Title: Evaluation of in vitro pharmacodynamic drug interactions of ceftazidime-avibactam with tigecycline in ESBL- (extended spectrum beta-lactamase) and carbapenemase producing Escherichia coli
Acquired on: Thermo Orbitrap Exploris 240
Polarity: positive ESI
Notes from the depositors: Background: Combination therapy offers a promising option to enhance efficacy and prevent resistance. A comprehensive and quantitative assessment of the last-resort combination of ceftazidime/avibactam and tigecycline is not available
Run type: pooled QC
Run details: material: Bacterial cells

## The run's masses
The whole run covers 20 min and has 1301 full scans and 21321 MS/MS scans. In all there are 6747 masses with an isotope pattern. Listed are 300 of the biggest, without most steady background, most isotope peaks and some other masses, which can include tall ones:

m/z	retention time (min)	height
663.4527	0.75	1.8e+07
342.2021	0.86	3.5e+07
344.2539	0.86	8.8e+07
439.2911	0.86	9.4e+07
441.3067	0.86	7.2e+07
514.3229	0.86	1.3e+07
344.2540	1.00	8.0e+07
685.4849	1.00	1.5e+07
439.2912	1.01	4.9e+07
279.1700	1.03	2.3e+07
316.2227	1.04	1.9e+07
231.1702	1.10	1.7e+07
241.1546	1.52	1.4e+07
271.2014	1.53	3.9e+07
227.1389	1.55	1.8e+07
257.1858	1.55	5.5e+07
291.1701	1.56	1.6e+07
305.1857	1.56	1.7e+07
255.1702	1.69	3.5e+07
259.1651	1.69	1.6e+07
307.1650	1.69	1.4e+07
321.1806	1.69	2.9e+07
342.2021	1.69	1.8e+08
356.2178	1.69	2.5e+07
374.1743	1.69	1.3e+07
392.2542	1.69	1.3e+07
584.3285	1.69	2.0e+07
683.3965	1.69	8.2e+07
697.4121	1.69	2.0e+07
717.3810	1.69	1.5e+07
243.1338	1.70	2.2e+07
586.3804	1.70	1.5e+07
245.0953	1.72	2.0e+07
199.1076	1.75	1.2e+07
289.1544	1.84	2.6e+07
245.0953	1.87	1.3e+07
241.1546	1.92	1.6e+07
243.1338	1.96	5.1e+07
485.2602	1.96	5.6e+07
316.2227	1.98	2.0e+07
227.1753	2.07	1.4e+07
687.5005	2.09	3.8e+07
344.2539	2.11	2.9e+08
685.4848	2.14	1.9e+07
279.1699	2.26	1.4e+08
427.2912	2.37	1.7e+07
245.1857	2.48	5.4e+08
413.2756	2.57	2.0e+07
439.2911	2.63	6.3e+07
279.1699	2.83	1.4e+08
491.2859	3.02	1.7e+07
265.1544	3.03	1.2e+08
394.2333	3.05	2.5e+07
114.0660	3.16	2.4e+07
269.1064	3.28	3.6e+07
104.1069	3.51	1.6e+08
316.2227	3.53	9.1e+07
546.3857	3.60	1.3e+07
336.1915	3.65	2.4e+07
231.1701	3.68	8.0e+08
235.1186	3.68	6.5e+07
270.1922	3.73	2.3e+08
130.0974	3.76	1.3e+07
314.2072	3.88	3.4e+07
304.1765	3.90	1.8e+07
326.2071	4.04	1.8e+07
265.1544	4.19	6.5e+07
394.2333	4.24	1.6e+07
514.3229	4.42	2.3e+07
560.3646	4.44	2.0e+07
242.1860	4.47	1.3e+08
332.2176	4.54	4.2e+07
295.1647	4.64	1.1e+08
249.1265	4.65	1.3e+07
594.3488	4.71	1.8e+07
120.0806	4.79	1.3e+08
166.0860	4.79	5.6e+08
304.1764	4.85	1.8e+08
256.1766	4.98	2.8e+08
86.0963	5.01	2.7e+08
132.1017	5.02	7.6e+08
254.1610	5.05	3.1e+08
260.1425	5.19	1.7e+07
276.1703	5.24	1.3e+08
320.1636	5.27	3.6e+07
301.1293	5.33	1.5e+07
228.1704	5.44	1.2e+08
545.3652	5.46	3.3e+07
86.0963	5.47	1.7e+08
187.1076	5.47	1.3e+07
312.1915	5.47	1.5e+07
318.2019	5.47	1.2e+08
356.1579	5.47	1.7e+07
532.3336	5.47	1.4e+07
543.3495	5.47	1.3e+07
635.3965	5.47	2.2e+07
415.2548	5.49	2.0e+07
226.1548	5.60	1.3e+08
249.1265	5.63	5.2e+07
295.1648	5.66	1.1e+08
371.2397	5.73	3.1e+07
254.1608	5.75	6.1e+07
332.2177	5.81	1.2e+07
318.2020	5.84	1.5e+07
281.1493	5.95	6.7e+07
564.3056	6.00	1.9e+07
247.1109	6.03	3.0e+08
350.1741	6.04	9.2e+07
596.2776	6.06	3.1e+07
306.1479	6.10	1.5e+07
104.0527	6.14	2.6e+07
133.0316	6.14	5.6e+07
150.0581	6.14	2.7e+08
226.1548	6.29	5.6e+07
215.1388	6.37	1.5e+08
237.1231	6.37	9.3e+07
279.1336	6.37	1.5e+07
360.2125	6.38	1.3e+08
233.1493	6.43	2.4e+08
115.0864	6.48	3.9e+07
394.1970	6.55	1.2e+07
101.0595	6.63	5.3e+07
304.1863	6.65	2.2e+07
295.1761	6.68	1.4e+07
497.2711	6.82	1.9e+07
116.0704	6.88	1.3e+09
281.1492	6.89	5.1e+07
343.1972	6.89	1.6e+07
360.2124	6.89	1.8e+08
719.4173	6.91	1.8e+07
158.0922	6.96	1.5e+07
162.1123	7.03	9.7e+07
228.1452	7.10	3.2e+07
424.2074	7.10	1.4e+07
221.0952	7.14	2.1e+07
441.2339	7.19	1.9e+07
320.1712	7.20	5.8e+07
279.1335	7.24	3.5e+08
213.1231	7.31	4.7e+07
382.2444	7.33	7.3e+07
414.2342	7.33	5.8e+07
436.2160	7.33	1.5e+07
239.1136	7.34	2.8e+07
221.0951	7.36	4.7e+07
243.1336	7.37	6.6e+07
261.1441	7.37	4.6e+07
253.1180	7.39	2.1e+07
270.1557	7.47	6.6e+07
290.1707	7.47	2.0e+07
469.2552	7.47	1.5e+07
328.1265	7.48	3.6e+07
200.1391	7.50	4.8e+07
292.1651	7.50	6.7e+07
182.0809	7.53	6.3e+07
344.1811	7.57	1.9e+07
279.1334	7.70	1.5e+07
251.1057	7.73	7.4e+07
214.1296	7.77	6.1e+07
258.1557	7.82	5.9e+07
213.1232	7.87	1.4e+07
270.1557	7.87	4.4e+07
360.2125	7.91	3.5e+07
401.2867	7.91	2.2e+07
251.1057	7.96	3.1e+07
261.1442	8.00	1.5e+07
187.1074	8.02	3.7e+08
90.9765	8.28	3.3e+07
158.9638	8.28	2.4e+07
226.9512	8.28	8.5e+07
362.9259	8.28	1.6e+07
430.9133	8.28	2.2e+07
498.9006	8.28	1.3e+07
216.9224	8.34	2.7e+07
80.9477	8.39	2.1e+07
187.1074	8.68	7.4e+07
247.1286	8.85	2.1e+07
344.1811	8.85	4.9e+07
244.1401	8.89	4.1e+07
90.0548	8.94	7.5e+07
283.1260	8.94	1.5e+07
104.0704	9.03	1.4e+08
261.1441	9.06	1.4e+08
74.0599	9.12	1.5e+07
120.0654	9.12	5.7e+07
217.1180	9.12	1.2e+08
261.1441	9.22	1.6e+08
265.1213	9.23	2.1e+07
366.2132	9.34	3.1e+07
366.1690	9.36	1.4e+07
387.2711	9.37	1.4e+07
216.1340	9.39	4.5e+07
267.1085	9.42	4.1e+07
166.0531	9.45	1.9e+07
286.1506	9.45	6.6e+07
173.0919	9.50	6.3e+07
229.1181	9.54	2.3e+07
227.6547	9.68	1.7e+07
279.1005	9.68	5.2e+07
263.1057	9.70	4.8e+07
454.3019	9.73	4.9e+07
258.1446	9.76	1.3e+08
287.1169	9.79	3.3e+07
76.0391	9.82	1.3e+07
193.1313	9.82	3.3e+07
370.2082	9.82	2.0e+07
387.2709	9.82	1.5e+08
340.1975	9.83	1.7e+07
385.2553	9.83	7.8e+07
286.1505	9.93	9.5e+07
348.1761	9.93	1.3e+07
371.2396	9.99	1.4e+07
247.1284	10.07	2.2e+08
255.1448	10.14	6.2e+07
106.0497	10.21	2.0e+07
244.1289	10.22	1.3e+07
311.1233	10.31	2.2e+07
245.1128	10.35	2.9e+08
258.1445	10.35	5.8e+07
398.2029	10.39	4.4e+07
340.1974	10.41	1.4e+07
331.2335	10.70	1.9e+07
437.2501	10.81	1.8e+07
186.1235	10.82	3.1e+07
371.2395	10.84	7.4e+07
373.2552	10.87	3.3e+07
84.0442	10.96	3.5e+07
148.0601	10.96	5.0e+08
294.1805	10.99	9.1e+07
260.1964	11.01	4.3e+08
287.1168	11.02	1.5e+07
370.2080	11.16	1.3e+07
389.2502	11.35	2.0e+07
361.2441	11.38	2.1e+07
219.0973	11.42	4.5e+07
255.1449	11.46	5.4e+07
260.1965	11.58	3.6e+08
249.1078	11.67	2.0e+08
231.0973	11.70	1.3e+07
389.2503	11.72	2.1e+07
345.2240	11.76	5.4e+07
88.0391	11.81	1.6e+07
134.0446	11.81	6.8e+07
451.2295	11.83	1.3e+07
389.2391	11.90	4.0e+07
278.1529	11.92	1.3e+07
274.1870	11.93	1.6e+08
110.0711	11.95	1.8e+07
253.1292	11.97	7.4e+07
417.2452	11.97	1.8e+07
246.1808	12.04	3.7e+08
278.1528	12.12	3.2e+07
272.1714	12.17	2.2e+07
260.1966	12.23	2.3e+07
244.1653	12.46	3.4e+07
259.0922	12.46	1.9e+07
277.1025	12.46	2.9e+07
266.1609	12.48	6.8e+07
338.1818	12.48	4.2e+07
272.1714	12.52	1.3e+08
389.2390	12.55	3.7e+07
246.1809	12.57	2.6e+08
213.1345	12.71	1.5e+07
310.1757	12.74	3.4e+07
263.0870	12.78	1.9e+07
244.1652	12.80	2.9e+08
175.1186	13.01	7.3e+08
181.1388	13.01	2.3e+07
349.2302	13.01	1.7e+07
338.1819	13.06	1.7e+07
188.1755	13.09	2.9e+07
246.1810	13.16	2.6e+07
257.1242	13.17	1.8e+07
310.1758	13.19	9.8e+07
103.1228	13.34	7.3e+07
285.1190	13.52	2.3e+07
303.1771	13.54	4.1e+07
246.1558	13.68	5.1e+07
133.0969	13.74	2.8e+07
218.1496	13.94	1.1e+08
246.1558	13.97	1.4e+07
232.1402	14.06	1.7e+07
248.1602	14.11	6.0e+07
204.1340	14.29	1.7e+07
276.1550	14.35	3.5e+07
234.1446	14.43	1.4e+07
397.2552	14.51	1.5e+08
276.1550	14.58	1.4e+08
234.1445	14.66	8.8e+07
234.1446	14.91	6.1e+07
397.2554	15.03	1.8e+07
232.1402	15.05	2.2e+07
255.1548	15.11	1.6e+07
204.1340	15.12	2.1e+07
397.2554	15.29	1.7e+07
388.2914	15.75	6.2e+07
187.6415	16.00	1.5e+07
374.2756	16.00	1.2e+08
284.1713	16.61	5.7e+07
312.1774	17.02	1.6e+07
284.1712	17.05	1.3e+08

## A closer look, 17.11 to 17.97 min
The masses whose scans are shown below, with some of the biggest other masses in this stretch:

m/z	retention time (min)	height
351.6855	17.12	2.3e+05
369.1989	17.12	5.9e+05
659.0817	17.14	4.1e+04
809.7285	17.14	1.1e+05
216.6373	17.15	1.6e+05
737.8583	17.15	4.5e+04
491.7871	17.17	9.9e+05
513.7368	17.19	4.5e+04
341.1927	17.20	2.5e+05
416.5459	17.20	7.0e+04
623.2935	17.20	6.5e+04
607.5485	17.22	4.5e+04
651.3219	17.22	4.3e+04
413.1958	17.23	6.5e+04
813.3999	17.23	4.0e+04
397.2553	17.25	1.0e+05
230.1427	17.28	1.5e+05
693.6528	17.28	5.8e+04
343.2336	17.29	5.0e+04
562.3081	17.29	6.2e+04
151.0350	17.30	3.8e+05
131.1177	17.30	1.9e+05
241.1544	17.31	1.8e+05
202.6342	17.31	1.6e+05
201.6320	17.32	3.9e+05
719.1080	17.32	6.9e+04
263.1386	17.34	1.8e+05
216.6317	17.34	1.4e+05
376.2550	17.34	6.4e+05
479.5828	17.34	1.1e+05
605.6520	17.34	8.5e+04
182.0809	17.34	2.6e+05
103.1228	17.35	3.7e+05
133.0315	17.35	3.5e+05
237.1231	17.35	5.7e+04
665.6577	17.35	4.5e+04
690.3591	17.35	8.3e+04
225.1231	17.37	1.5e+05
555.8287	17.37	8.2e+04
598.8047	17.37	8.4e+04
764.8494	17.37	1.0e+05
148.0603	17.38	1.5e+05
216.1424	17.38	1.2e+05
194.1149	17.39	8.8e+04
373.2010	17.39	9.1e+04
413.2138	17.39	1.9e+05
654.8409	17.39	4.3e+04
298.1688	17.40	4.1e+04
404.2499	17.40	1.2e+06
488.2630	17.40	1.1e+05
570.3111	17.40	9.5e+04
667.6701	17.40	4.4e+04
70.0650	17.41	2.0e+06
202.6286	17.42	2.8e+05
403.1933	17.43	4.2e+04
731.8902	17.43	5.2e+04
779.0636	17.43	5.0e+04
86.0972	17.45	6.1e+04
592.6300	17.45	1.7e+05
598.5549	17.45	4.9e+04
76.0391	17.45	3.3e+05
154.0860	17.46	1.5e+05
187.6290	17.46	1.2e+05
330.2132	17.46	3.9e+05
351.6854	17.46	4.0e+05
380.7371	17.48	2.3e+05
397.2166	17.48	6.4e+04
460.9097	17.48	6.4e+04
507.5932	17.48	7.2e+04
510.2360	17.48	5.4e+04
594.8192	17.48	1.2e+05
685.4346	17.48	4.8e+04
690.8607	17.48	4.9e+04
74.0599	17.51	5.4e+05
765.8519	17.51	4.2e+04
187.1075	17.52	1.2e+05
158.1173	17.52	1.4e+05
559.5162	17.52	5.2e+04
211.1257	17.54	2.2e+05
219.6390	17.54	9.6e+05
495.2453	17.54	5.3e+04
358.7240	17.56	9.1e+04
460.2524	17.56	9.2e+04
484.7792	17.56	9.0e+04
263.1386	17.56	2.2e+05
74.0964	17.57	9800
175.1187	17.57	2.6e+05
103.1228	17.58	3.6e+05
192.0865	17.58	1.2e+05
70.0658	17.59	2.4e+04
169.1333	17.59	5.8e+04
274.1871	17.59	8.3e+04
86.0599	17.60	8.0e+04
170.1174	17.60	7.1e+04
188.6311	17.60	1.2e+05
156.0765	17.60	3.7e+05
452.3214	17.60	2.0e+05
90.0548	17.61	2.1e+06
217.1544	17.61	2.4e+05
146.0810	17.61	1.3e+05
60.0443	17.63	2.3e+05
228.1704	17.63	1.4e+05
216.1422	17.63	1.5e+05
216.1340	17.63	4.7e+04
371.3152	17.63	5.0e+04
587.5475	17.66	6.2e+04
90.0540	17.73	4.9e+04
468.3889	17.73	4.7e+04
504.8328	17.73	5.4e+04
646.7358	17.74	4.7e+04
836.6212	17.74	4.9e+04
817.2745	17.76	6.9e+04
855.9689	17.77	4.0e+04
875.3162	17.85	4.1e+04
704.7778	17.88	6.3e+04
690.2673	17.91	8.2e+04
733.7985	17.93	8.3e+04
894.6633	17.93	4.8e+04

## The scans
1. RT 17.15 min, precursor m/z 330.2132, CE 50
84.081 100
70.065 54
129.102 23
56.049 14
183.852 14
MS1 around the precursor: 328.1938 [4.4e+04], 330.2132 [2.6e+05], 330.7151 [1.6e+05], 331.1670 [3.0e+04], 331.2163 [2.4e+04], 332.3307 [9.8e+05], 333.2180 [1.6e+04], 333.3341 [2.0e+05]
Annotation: C14H28N5O4+; most likely C14H27N5O4 as [M+H]+. No structure assigned.
Fragment ions: 56.049 C3H6N+; 70.065 C4H8N+; 84.081 C5H10N+; 129.102 C6H13N2O+

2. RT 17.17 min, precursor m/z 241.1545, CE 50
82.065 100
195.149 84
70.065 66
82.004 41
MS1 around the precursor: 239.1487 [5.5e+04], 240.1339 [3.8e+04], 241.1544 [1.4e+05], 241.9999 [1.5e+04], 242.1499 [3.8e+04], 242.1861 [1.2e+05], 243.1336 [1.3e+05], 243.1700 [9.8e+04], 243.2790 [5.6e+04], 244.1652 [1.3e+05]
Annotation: C12H21N2O3+; most likely C12H20N2O3 as [M+H]+. No structure assigned. Likely class: Carboxylic acids and derivatives.
Fragment ions: 70.065 C4H8N+ (loss of C8H13NO3); 82.004 C4H2O2+•; 82.065 C5H8N+ (loss of C7H13NO3); 195.149 C11H19N2O+ (loss of CH2O2)

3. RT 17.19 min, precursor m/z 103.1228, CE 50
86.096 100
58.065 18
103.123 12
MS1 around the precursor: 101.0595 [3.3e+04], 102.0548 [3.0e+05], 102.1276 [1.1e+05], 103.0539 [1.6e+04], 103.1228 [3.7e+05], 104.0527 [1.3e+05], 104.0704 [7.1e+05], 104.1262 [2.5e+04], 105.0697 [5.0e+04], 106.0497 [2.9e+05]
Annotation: Likely Cadaverine, NCCCCCN (C5H14N2, [M+H]+). Likely class: Organonitrogen compounds.
Possible structures for C5H14N2 [M+H]+ (probability): Cadaverine, NCCCCCN 75%; other 25%
Fragment ions: 58.065 C3H8N+ (loss of C2H7N); 86.096 C5H12N+ (loss of NH3); 103.123 C5H15N2+ (precursor)

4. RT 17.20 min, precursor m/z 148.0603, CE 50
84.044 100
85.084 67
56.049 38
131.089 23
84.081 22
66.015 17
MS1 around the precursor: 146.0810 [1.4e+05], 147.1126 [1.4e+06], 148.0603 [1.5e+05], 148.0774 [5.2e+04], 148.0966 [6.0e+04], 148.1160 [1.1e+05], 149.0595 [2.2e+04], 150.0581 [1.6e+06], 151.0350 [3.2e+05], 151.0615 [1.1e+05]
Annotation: Likely glutamic acid, NC(CCC(=O)O)C(=O)O (C5H9NO4, [M+H]+). Likely class: Carboxylic acids and derivatives. The spectrum may be mixed.
Possible structures for C5H9NO4 [M+H]+ (probability): glutamic acid, NC(CCC(=O)O)C(=O)O 89%; other 11%
Fragment ions: 56.049 C3H6N+ (loss of C2H4O4); 84.044 C4H6NO+ (loss of CH2O2 + H2O)

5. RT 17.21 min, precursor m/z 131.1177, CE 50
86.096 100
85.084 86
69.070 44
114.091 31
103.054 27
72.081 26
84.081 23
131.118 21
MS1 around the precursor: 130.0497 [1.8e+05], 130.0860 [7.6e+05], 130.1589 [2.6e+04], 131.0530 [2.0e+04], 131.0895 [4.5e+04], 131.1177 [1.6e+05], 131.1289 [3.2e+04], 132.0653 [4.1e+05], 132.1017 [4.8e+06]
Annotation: [M+H]+ of C6H14N2O; best candidate, uncertain: N-(5-aminopentyl)formamide, NCCCCCNC=O.
Possible structures for C6H14N2O [M+H]+ (probability): N-(5-aminopentyl)formamide, NCCCCCNC=O 66%; other 34%
Fragment ions: 69.070 C5H9+ (loss of CH6N2O); 72.081 C4H10N+ (loss of C2H5NO); 84.081 C5H10N+ (loss of CH5NO); 86.096 C5H12N+ (loss of CH3NO); 114.091 C6H12NO+ (loss of NH3); 131.118 C6H15N2O+ (precursor)

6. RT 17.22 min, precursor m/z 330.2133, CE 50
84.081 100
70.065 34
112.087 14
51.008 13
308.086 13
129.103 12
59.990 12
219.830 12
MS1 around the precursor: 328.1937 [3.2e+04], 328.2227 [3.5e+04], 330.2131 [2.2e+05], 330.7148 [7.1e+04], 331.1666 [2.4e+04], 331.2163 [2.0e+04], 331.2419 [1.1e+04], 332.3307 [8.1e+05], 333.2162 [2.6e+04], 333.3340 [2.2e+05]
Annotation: C14H28N5O4+; most likely C14H27N5O4 as [M+H]+. No structure assigned.
Fragment ions: 70.065 C4H8N+; 84.081 C5H10N+; 112.087 C5H10N3+; 129.103 C6H13N2O+

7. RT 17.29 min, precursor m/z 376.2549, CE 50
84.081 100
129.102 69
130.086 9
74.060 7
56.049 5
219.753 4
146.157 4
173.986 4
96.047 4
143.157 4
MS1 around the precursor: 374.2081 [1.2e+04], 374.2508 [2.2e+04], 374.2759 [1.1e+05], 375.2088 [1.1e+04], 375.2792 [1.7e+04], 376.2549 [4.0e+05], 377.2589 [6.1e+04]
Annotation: C16H34N5O5+; most likely C16H33N5O5 as [M+H]+. No structure assigned. Likely class: Polypeptides.
Possible structures for C16H33N5O5 [M+H]+ (probability): lysylthreonyllysine, CC(O)C(NC(=O)C(N)CCCCN)C(=O)NC(CCCCN)C(=O)O 21%; threonyllysyllysine, CC(O)C(N)C(=O)NC(CCCCN)C(=O)NC(CCCCN)C(=O)O 6%; other 73%
Fragment ions: 56.049 C3H6N+; 74.060 C3H8NO+; 84.081 C5H10N+; 129.102 C6H13N2O+; 130.086 C6H12NO2+

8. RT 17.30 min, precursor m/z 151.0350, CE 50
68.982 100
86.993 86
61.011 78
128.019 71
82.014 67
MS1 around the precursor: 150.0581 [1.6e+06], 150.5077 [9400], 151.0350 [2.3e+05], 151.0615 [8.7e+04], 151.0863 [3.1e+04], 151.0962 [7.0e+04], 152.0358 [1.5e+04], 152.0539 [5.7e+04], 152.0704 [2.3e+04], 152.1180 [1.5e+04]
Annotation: Probably not a sample metabolite as such: magnesium adduct ion, MgC5H7N2O2+.

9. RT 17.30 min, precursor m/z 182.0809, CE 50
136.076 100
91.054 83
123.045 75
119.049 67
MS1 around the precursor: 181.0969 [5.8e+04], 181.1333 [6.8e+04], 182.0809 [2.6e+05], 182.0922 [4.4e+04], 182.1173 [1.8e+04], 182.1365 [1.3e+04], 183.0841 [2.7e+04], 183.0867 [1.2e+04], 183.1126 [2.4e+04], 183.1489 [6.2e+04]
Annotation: [M+H]+ of C9H11NO3; a weak lead is Tyrosine, NC(Cc1ccc(O)cc1)C(=O)O or something close to it.
Possible structures for C9H11NO3 [M+H]+ (probability): Tyrosine, NC(Cc1ccc(O)cc1)C(=O)O 43%; 3-Hydroxyphenylalanine, NC(Cc1cccc(O)c1)C(=O)O 6%; o-Tyrosine, NC(Cc1ccccc1O)C(=O)O 3%; other 48%
Fragment ions: 91.054 C7H7+ (loss of C2H5NO3); 119.049 C8H7O+ (loss of CH5NO2); 123.045 C7H7O2+ (loss of C2H5NO); 136.076 C8H10NO+ (loss of CH2O2)

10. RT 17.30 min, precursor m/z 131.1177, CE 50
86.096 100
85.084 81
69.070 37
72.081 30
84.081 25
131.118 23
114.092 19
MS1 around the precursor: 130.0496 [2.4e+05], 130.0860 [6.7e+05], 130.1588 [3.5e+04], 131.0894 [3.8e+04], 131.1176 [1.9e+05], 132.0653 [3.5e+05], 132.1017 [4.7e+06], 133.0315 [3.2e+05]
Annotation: [M+H]+ of C6H14N2O; best candidate, uncertain: N-(5-aminopentyl)formamide, NCCCCCNC=O. Likely class: Carboxylic acids and derivatives.
Possible structures for C6H14N2O [M+H]+ (probability): N-(5-aminopentyl)formamide, NCCCCCNC=O 65%; other 35%
Fragment ions: 69.070 C5H9+ (loss of CH6N2O); 72.081 C4H10N+ (loss of C2H5NO); 84.081 C5H10N+ (loss of CH5NO); 86.096 C5H12N+ (loss of CH3NO); 114.092 C6H12NO+ (loss of NH3); 131.118 C6H15N2O+ (precursor)

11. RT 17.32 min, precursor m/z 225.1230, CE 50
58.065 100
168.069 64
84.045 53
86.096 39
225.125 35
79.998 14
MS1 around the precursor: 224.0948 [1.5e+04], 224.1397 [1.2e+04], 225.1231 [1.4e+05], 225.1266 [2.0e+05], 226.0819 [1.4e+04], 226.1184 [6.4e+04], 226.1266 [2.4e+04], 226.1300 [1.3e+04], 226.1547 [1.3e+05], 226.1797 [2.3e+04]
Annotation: Ion formula C11H17N2O3+; adduct and structure open. A better scan would help confirm this. The spectrum may be mixed.
Fragment ions: 58.065 C3H8N+ (loss of C8H9NO3); 84.045 C4H6NO+ (loss of C7H11NO2); 86.096 C5H12N+ (loss of C6H5NO3); 225.125 C11H17N2O3+ (precursor)

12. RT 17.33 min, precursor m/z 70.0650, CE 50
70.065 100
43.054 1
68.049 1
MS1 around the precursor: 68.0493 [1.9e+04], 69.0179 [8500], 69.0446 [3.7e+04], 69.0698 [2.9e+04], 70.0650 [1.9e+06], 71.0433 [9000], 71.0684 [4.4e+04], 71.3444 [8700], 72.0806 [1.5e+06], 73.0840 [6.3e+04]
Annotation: Ion formula C4H8N+; adduct and structure open. May be an in-source fragment.
Fragment ions: 43.054 C3H7+ (loss of HCN); 70.065 C4H8N+ (precursor)

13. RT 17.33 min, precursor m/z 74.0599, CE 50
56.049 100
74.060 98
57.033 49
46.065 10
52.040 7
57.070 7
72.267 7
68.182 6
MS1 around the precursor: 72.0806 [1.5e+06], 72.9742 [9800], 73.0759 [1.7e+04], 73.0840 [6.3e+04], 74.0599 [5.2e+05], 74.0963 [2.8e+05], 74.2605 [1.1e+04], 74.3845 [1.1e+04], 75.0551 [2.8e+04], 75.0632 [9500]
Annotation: C3H8NO+; most likely C3H7NO as [M+H]+. No structure assigned.
Possible structures for C3H7NO [M+H]+ (probability): Aminoacetone, CC(=O)CN 39%; Propanamide, CCC(N)=O 9%; 2-aminoprop-2-en-1-ol, C=C(N)CO 3%; other 49%
Fragment ions: 46.065 C2H8N+ (loss of CO); 56.049 C3H6N+ (loss of H2O); 57.033 C3H5O+ (loss of NH3); 74.060 C3H8NO+ (precursor)

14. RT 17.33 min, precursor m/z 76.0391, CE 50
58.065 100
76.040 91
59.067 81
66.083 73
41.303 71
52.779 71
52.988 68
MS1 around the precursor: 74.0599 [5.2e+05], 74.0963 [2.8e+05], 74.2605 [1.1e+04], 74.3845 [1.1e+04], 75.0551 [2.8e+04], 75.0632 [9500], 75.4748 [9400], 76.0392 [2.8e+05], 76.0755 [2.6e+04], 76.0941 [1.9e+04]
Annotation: Ion formula probably C2H6NO2+. Much of the strong signal is not assigned to this ion.

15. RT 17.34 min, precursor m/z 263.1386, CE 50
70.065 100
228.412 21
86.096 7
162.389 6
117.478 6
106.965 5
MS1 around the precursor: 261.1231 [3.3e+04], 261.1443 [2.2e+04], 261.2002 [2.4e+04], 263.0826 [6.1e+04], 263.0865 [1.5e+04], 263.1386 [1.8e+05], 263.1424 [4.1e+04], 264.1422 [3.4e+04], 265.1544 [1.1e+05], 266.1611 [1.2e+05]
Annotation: Ion formula probably C14H19N2O3+.
Possible structures for C14H18N2O3 [M+H]+ (probability): Prolylyphenylalanine, O=C(O)C(Cc1ccccc1)NC(=O)C1CCCN1 29%; other 71%
Fragment ions: 70.065 C4H8N+ (loss of C10H11NO3); 86.096 C5H12N+ (loss of C9H7NO3)

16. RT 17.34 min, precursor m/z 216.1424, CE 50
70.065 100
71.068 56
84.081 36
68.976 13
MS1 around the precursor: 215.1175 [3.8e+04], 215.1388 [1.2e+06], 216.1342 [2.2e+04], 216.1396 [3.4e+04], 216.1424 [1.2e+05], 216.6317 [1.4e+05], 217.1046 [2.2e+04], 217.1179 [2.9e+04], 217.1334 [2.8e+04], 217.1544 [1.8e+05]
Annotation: Ion formula C10H19N2O3+; adduct and structure open. Likely class: Carboxylic acids and derivatives. The selected precursor is its M+1 isotope peak. The spectrum may be mixed.

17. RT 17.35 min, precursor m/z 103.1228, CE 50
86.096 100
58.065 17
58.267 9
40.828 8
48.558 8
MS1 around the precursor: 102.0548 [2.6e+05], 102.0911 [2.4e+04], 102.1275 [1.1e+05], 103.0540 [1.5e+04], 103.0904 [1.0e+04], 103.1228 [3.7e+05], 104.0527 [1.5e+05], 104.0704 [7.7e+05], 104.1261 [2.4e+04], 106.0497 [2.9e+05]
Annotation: Likely Cadaverine, NCCCCCN (C5H14N2, [M+H]+). Likely class: Organonitrogen compounds.
Possible structures for C5H14N2 [M+H]+ (probability): Cadaverine, NCCCCCN 75%; other 25%
Fragment ions: 58.065 C3H8N+ (loss of C2H7N); 86.096 C5H12N+ (loss of NH3)

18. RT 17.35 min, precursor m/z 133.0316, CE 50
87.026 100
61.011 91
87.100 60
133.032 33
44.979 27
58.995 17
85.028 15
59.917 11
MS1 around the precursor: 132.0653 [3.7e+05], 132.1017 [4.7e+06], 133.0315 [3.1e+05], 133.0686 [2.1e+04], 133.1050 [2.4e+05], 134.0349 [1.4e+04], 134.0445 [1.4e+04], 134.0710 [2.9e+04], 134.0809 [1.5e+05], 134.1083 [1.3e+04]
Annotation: C5H9O2S+; most likely C5H8O2S as [M+H]+. No structure assigned. The spectrum may be mixed.
Possible structures for C5H8O2S [M+H]+ (probability): 3-methylsulfanyloxolan-2-one, CSC1CCOC1=O 19%; other 81%
Fragment ions: 44.979 CHS+ (loss of C4H8O2); 58.995 C2H3S+ (loss of C3H6O2); 61.011 C2H5S+ (loss of C3H4O2); 85.028 C4H5O2+ (loss of CH4S); 87.026 C4H7S+ (loss of CH2O2); 133.032 C5H9O2S+ (precursor)

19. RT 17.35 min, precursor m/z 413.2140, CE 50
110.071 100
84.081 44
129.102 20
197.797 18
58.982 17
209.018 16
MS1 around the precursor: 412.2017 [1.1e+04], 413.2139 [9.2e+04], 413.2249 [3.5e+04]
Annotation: [M+H]+ of C17H28N6O6; a weak lead is NCCCCC(NC(=O)C(N)Cc1cnc[nH]1)C(=O)NC(CCC(=O)O)C(=O)O or something close to it. Likely class: Polypeptides.
Fragment ions: 84.081 C5H10N+; 110.071 C5H8N3+; 129.102 C6H13N2O+

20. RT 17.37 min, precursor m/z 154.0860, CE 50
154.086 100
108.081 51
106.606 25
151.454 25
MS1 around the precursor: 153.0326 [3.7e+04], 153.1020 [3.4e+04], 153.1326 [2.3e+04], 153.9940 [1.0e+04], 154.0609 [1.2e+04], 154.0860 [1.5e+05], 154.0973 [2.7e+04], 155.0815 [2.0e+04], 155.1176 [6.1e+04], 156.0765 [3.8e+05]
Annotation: Ion formula C8H12NO2+; adduct and structure open. A better scan would help confirm this.
Fragment ions: 108.081 C7H10N+ (loss of CH2O2); 154.086 C8H12NO2+ (precursor)

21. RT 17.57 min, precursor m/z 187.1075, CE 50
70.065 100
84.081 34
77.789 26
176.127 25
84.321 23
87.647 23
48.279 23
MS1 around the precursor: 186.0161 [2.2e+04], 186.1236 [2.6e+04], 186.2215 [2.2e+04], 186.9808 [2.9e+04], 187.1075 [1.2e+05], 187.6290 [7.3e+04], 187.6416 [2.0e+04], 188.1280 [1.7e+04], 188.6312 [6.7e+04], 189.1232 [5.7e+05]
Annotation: C8H15N2O3+; most likely C8H14N2O3 as [M+H]+. No structure assigned.
Possible structures for C8H14N2O3 [M+H]+ (probability): Alanyl-proline, CC(N)C(=O)N1CCCC1C(=O)O 35%; other 65%
Fragment ions: 70.065 C4H8N+ (loss of C4H7NO3); 84.081 C5H10N+ (loss of C3H5NO3)

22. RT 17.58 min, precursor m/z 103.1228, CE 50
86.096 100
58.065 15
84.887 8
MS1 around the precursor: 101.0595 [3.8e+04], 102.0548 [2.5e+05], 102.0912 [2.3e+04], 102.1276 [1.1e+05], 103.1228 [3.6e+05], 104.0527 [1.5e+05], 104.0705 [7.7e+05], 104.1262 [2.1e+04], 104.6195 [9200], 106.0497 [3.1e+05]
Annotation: C5H15N2+; most likely C5H14N2 as [M+H]+. No structure assigned. Likely class: Organonitrogen compounds.
Fragment ions: 58.065 C3H8N+ (loss of C2H7N); 86.096 C5H12N+ (loss of NH3)

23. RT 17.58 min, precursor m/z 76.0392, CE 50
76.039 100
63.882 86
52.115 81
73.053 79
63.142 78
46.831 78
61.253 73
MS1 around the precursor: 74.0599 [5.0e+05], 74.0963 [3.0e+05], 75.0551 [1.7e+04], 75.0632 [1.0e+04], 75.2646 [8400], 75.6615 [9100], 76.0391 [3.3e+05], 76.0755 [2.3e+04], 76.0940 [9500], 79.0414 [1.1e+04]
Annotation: Ion formula probably C2H6NO2+. A better scan would help confirm this. Much of the strong signal is not assigned to this ion.

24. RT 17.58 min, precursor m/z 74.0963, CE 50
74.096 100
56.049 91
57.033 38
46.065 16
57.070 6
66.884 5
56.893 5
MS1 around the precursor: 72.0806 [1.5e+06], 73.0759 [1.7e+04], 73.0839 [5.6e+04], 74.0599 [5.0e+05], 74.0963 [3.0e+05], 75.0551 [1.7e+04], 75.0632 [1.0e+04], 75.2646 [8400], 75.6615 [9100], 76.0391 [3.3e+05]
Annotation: C4H12N+; most likely C4H11N as [M+H]+. No structure assigned. The spectrum may be mixed.

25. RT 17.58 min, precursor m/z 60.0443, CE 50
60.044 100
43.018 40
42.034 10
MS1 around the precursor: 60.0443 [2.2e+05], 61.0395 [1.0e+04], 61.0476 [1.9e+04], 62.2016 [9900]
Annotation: Likely Acetamide, CC(N)=O (C2H5NO, [M+H]+). Likely class: Carboximidic acids and derivatives.
Possible structures for C2H5NO [M+H]+ (probability): Acetamide, CC(N)=O 81%; other 19%
Fragment ions: 42.034 C2H4N+ (loss of H2O); 43.018 C2H3O+ (loss of NH3); 60.044 C2H6NO+ (precursor)

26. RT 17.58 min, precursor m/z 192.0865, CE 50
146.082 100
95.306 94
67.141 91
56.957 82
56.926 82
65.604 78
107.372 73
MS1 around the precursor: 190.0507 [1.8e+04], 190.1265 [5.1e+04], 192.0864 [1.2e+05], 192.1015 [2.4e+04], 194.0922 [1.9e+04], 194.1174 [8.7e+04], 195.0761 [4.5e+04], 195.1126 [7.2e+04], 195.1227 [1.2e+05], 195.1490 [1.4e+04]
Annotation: Ion formula C7H14NO5+; adduct and structure open. Much of the strong signal is not assigned to this ion.

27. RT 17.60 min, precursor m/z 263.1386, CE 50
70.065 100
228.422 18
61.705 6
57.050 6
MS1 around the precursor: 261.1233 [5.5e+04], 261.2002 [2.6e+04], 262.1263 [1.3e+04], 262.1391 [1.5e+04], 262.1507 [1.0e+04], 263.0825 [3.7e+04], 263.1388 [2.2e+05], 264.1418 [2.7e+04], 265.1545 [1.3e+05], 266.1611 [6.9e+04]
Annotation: C14H19N2O3+; most likely C14H18N2O3 as [M+H]+. No structure assigned. A better scan would help confirm this.
Possible structures for C14H18N2O3 [M+H]+ (probability): Prolylyphenylalanine, O=C(O)C(Cc1ccccc1)NC(=O)C1CCCN1 29%; other 71%
Fragment ions: 70.065 C4H8N+ (loss of C10H11NO3)

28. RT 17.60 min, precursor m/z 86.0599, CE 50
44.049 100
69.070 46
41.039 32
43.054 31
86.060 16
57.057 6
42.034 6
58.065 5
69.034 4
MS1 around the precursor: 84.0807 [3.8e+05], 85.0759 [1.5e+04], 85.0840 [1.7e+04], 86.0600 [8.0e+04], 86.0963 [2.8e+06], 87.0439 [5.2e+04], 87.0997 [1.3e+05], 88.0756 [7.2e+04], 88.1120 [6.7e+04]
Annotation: C4H8NO+; most likely C4H7NO as [M+H]+. No structure assigned. The spectrum may be mixed.
Possible structures for C4H7NO [M+H]+ (probability): pyrrolidin-3-one, O=C1CCNC1 10%; 2-methylazetidin-3-one, CC1NCC1=O 3%; other 87%
Fragment ions: 41.039 C3H5+ (loss of CH3NO); 42.034 C2H4N+ (loss of C2H4O); 43.054 C3H7+ (loss of HNCO); 44.049 C2H6N+ (loss of C2H2O); 58.065 C3H8N+ (loss of CO); 86.060 C4H8NO+ (precursor)

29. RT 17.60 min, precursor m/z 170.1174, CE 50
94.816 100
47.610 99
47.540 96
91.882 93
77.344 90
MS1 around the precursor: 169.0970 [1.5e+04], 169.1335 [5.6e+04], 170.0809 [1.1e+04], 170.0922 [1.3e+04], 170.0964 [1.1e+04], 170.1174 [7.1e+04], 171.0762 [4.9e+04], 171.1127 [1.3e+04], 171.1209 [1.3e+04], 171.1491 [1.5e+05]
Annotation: Ion formula C9H16NO2+; adduct and structure open. A better scan would help confirm this. Much of the strong signal is not assigned to this ion.

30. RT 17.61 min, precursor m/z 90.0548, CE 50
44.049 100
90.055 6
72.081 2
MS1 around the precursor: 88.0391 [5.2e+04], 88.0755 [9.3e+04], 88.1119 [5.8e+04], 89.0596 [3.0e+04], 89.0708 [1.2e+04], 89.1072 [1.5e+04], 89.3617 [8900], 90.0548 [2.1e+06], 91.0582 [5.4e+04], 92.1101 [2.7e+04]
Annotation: [M+H]+ of C3H7NO2; best candidate, uncertain: Alanine, CC(N)C(=O)O. Likely class: Carboxylic acids and derivatives.
Possible structures for C3H7NO2 [M+H]+ (probability): Alanine, CC(N)C(=O)O 51%; Sarcosine, CNCC(=O)O 13%; other 36%
Fragment ions: 44.049 C2H6N+ (loss of CH2O2); 90.055 C3H8NO2+ (precursor)

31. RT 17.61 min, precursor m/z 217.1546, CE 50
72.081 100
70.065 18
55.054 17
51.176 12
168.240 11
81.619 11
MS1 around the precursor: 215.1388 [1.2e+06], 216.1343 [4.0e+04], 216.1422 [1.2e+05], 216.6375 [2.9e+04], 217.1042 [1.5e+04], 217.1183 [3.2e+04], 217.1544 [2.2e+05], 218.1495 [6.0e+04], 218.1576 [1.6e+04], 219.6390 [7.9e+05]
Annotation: C10H21N2O3+; most likely C10H20N2O3 as [M+H]+. No structure assigned. Likely class: Carboxylic acids and derivatives.
Possible structures for C10H20N2O3 [M+H]+ (probability): Valylvaline, CC(C)C(N)C(=O)NC(C(=O)O)C(C)C 15%; other 85%
Fragment ions: 55.054 C4H7+ (loss of C6H14N2O3); 70.065 C4H8N+ (loss of C6H13NO3); 72.081 C4H10N+ (loss of C6H11NO3)

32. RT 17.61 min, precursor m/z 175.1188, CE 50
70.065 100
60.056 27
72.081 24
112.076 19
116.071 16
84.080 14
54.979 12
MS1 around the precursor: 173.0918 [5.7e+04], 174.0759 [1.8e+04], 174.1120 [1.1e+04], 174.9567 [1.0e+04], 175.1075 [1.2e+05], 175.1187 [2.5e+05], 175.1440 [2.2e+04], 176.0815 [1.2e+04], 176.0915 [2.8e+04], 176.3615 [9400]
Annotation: Likely Arginine, NC(N)=NCCCC(N)C(=O)O (C6H14N4O2, [M+H]+).
Possible structures for C6H14N4O2 [M+H]+ (probability): Arginine, NC(N)=NCCCC(N)C(=O)O 79%; other 21%
Fragment ions: 70.065 C4H8N+ (loss of C2H7N3O2); 72.081 C4H10N+ (loss of C2H5N3O2); 84.080 C5H10N+ (loss of CH5N3O2); 116.071 C5H10NO2+ (piece *CCCC(N)C(=O)O)

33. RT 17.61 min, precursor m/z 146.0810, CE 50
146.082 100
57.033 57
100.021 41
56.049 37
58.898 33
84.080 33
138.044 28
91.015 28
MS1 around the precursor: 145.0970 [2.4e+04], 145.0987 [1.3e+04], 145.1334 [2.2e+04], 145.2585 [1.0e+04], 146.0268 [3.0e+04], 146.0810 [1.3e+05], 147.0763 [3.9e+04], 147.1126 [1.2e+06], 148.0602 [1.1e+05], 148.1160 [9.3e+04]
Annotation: Ion formula C6H12NO3+; adduct and structure open. A better scan would help confirm this.

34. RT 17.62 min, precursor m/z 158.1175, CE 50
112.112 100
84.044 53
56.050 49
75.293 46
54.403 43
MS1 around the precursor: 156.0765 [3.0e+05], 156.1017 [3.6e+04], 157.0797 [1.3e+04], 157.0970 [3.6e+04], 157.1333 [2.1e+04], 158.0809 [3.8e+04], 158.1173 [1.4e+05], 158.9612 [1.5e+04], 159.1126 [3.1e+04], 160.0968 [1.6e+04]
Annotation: C8H16NO2+; most likely C8H15NO2 as [M+H]+. No structure assigned. Likely class: Carboxylic acids and derivatives.
Fragment ions: 56.050 C3H6N+ (loss of C5H10O2); 84.044 C4H6NO+ (loss of C4H10O); 112.112 C7H14N+ (loss of CH2O2)

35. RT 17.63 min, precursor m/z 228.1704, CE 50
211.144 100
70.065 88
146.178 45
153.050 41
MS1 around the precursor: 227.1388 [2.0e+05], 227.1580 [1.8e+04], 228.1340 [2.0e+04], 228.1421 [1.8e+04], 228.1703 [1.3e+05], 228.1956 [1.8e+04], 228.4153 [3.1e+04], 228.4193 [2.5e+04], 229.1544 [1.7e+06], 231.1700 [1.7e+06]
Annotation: Ion formula C11H22N3O2+; adduct and structure open.
Fragment ions: 70.065 C4H8N+ (loss of C7H14N2O2); 211.144 C11H19N2O2+ (loss of NH3)

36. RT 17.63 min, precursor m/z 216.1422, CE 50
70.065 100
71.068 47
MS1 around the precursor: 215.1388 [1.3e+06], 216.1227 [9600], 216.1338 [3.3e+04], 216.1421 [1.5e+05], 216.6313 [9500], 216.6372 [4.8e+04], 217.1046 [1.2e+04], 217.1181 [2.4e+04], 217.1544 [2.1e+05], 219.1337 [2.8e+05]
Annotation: [M+H]+ of C10H18N2O3; a weak lead is H-Pro-Val-OH, CC(C)C(NC(=O)C1CCCN1)C(=O)O or something close to it. Likely class: Carboxylic acids and derivatives. The selected precursor is its M+1 isotope peak.

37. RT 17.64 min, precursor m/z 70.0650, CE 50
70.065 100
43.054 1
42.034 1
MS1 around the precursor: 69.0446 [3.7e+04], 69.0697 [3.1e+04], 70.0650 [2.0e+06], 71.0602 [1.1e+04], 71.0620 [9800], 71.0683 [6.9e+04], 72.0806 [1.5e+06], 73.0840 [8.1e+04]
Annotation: C4H8N+; most likely C4H7N as [M+H]+. No structure assigned.
Possible structures for C4H7N [M+H]+ (probability): Butyronitrile, CCCC#N 13%; 2-methylcyclopropan-1-imine, CC1CC1=N 5%; Isobutyronitrile, CC(C)C#N 4%; other 78%
Fragment ions: 42.034 C2H4N+ (loss of C2H4); 43.054 C3H7+ (loss of HCN); 70.065 C4H8N+ (precursor)

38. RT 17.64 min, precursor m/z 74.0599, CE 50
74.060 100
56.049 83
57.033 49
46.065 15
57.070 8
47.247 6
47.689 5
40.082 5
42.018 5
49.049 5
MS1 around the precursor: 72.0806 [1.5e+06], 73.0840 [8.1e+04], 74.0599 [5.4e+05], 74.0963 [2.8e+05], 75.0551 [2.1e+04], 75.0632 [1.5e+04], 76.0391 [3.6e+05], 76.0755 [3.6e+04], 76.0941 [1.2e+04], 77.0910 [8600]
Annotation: C3H8NO+; most likely C3H7NO as [M+H]+. No structure assigned.
Possible structures for C3H7NO [M+H]+ (probability): Aminoacetone, CC(=O)CN 39%; Propanamide, CCC(N)=O 9%; 2-aminoprop-2-en-1-ol, C=C(N)CO 3%; other 49%
Fragment ions: 46.065 C2H8N+ (loss of CO); 56.049 C3H6N+ (loss of H2O); 57.033 C3H5O+ (loss of NH3); 74.060 C3H8NO+ (precursor)

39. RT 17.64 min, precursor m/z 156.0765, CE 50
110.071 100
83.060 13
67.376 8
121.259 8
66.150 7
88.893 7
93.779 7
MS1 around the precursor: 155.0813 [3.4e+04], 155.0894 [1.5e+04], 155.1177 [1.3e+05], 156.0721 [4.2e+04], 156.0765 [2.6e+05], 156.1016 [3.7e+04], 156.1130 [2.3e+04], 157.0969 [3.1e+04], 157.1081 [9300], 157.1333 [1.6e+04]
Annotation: C6H10N3O2+; most likely C6H9N3O2 as [M+H]+. No structure assigned.
Possible structures for C6H9N3O2 [M+H]+ (probability): histidine, NC(Cc1c[nH]cn1)C(=O)O 34%; other 66%
Fragment ions: 83.060 C4H7N2+ (loss of C2H3NO2); 110.071 C5H8N3+ (loss of CH2O2)

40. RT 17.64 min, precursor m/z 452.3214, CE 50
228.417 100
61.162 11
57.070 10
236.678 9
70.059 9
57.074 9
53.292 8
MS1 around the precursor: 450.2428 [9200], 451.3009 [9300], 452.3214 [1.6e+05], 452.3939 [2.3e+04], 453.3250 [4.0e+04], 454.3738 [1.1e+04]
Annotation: Ion formula probably C22H46NO8+. Much of the strong signal is not assigned to this ion.

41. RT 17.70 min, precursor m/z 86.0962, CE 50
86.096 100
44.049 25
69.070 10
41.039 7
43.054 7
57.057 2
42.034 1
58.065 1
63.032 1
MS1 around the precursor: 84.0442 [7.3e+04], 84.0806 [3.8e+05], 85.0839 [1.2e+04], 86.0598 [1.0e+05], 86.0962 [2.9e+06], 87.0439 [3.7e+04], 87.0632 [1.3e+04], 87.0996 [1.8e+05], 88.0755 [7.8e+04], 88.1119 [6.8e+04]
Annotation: Ion formula C5H12N+; adduct and structure open. May be an in-source fragment.
Fragment ions: 41.039 C3H5+ (loss of C2H7N); 42.034 C2H4N+ (loss of C3H8); 43.054 C3H7+ (loss of C2H5N); 44.049 C2H6N+ (loss of C3H6); 58.065 C3H8N+ (loss of C2H4); 69.070 C5H9+ (loss of NH3); 86.096 C5H12N+ (precursor)

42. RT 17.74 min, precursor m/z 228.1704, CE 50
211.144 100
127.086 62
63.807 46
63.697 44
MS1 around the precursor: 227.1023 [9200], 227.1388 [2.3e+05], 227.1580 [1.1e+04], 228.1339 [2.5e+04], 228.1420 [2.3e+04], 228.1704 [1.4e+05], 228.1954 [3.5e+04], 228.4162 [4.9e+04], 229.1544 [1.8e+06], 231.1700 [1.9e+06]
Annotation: Ion formula C11H22N3O2+; adduct and structure open.
Fragment ions: 127.086 C6H11N2O+ (loss of C5H11NO); 211.144 C11H19N2O2+ (loss of NH3)

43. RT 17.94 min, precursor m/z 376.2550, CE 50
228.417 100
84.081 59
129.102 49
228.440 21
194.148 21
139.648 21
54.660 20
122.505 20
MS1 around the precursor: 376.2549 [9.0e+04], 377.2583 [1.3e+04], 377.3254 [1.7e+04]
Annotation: C16H34N5O5+; most likely C16H33N5O5 as [M+H]+. No structure assigned. Much of the strong signal is not assigned to this ion.

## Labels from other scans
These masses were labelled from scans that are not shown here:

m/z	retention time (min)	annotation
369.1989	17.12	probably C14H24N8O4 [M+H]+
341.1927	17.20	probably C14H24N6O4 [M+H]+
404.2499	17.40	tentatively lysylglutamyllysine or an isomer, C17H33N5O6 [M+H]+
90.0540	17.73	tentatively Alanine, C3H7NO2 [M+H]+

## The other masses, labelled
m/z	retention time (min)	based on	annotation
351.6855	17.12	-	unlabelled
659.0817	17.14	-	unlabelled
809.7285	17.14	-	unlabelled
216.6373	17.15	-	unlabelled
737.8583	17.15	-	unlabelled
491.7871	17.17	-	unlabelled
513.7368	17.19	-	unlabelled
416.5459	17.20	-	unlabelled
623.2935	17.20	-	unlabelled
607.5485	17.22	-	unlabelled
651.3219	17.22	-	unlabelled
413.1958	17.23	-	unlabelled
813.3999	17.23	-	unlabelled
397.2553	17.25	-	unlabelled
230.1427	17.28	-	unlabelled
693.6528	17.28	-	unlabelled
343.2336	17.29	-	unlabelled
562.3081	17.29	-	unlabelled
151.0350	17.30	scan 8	probably a magnesium adduct ion
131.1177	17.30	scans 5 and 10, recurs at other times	tentatively N-(5-aminopentyl)formamide, C6H14N2O [M+H]+ (perhaps background, or a peak's tail)
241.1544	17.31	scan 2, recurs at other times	probably C12H20N2O3 [M+H]+ (perhaps background, or a peak's tail)
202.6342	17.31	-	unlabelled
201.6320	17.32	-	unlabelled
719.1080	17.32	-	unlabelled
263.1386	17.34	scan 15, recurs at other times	tentatively C14H19N2O3+ (perhaps background, or a peak's tail)
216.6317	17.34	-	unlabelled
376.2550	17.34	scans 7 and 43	probably C16H33N5O5 [M+H]+
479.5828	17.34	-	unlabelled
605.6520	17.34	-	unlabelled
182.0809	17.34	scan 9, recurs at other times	tentatively Tyrosine or an isomer, C9H11NO3 [M+H]+ (perhaps background, or a peak's tail)
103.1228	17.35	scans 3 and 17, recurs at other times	likely Cadaverine, C5H14N2 [M+H]+ (perhaps background, or a peak's tail)
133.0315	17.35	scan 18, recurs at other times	probably C5H8O2S [M+H]+ (the spectrum may be mixed) (perhaps background, or a peak's tail)
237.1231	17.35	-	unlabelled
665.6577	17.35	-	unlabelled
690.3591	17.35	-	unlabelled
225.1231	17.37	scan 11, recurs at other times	probably C11H17N2O3+ (the spectrum may be mixed) (perhaps background, or a peak's tail)
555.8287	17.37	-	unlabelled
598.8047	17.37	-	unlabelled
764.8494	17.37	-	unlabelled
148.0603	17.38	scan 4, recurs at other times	likely glutamic acid, C5H9NO4 [M+H]+ (the spectrum may be mixed) (perhaps background, or a peak's tail)
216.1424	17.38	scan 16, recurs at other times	perhaps an isotope peak of C10H19N2O3+ (perhaps background, or a peak's tail)
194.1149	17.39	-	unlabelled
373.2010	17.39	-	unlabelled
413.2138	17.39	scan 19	tentatively NCCCCC(NC(=O)C(N)Cc1cnc[nH]1)C(=O)NC(CCC(=O)O)C(=O)O or an isomer, C17H28N6O6 [M+H]+
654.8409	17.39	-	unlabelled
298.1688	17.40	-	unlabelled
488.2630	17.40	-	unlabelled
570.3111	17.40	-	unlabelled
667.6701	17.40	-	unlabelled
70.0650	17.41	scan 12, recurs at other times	C4H8N+ (perhaps background, or a peak's tail)
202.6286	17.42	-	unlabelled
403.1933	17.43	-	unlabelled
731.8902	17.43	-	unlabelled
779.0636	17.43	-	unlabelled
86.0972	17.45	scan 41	C5H12N+
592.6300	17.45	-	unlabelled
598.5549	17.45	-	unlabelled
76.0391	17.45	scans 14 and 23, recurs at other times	tentatively C2H6NO2+ (the spectrum may be mixed) (perhaps background, or a peak's tail)
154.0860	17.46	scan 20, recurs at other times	probably C8H12NO2+ (perhaps background, or a peak's tail)
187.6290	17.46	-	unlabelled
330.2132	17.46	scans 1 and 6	probably C14H27N5O4 [M+H]+
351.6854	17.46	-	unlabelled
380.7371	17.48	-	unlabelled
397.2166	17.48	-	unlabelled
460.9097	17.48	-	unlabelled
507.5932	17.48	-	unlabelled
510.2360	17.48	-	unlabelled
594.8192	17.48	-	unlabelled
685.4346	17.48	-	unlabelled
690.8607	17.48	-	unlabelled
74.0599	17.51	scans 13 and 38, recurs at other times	probably C3H7NO [M+H]+ (perhaps background, or a peak's tail)
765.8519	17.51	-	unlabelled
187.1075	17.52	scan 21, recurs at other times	probably C8H14N2O3 [M+H]+ (perhaps background, or a peak's tail)
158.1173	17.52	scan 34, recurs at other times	probably C8H15NO2 [M+H]+ (perhaps background, or a peak's tail)
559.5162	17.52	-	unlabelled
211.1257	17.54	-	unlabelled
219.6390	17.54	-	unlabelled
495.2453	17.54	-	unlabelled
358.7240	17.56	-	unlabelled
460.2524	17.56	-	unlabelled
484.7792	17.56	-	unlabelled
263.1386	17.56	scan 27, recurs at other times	probably C14H18N2O3 [M+H]+ (perhaps background, or a peak's tail)
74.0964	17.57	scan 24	probably C4H11N [M+H]+ (the spectrum may be mixed)
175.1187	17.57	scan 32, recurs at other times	likely Arginine, C6H14N4O2 [M+H]+ (perhaps background, or a peak's tail)
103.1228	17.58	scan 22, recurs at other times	probably C5H14N2 [M+H]+ (perhaps background, or a peak's tail)
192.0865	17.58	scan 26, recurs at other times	probably C7H14NO5+ (the spectrum may be mixed) (perhaps background, or a peak's tail)
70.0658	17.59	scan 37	probably C4H7N [M+H]+
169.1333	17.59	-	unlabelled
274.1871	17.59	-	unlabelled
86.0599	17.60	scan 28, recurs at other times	probably C4H7NO [M+H]+ (the spectrum may be mixed) (perhaps background, or a peak's tail)
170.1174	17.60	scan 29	probably C9H16NO2+ (the spectrum may be mixed)
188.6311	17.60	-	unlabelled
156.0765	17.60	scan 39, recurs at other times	probably C6H9N3O2 [M+H]+ (perhaps background, or a peak's tail)
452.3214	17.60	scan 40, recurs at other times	tentatively C22H46NO8+ (the spectrum may be mixed) (perhaps background, or a peak's tail)
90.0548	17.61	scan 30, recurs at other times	tentatively Alanine, C3H7NO2 [M+H]+ (perhaps background, or a peak's tail)
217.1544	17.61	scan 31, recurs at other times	probably C10H20N2O3 [M+H]+ (perhaps background, or a peak's tail)
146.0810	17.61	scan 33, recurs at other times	probably C6H12NO3+ (perhaps background, or a peak's tail)
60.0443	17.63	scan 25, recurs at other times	likely Acetamide, C2H5NO [M+H]+ (perhaps background, or a peak's tail)
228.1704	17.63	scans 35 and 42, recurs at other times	C11H22N3O2+ (perhaps background, or a peak's tail)
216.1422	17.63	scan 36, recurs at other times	perhaps an isotope peak of C10H19N2O3+ (perhaps background, or a peak's tail)
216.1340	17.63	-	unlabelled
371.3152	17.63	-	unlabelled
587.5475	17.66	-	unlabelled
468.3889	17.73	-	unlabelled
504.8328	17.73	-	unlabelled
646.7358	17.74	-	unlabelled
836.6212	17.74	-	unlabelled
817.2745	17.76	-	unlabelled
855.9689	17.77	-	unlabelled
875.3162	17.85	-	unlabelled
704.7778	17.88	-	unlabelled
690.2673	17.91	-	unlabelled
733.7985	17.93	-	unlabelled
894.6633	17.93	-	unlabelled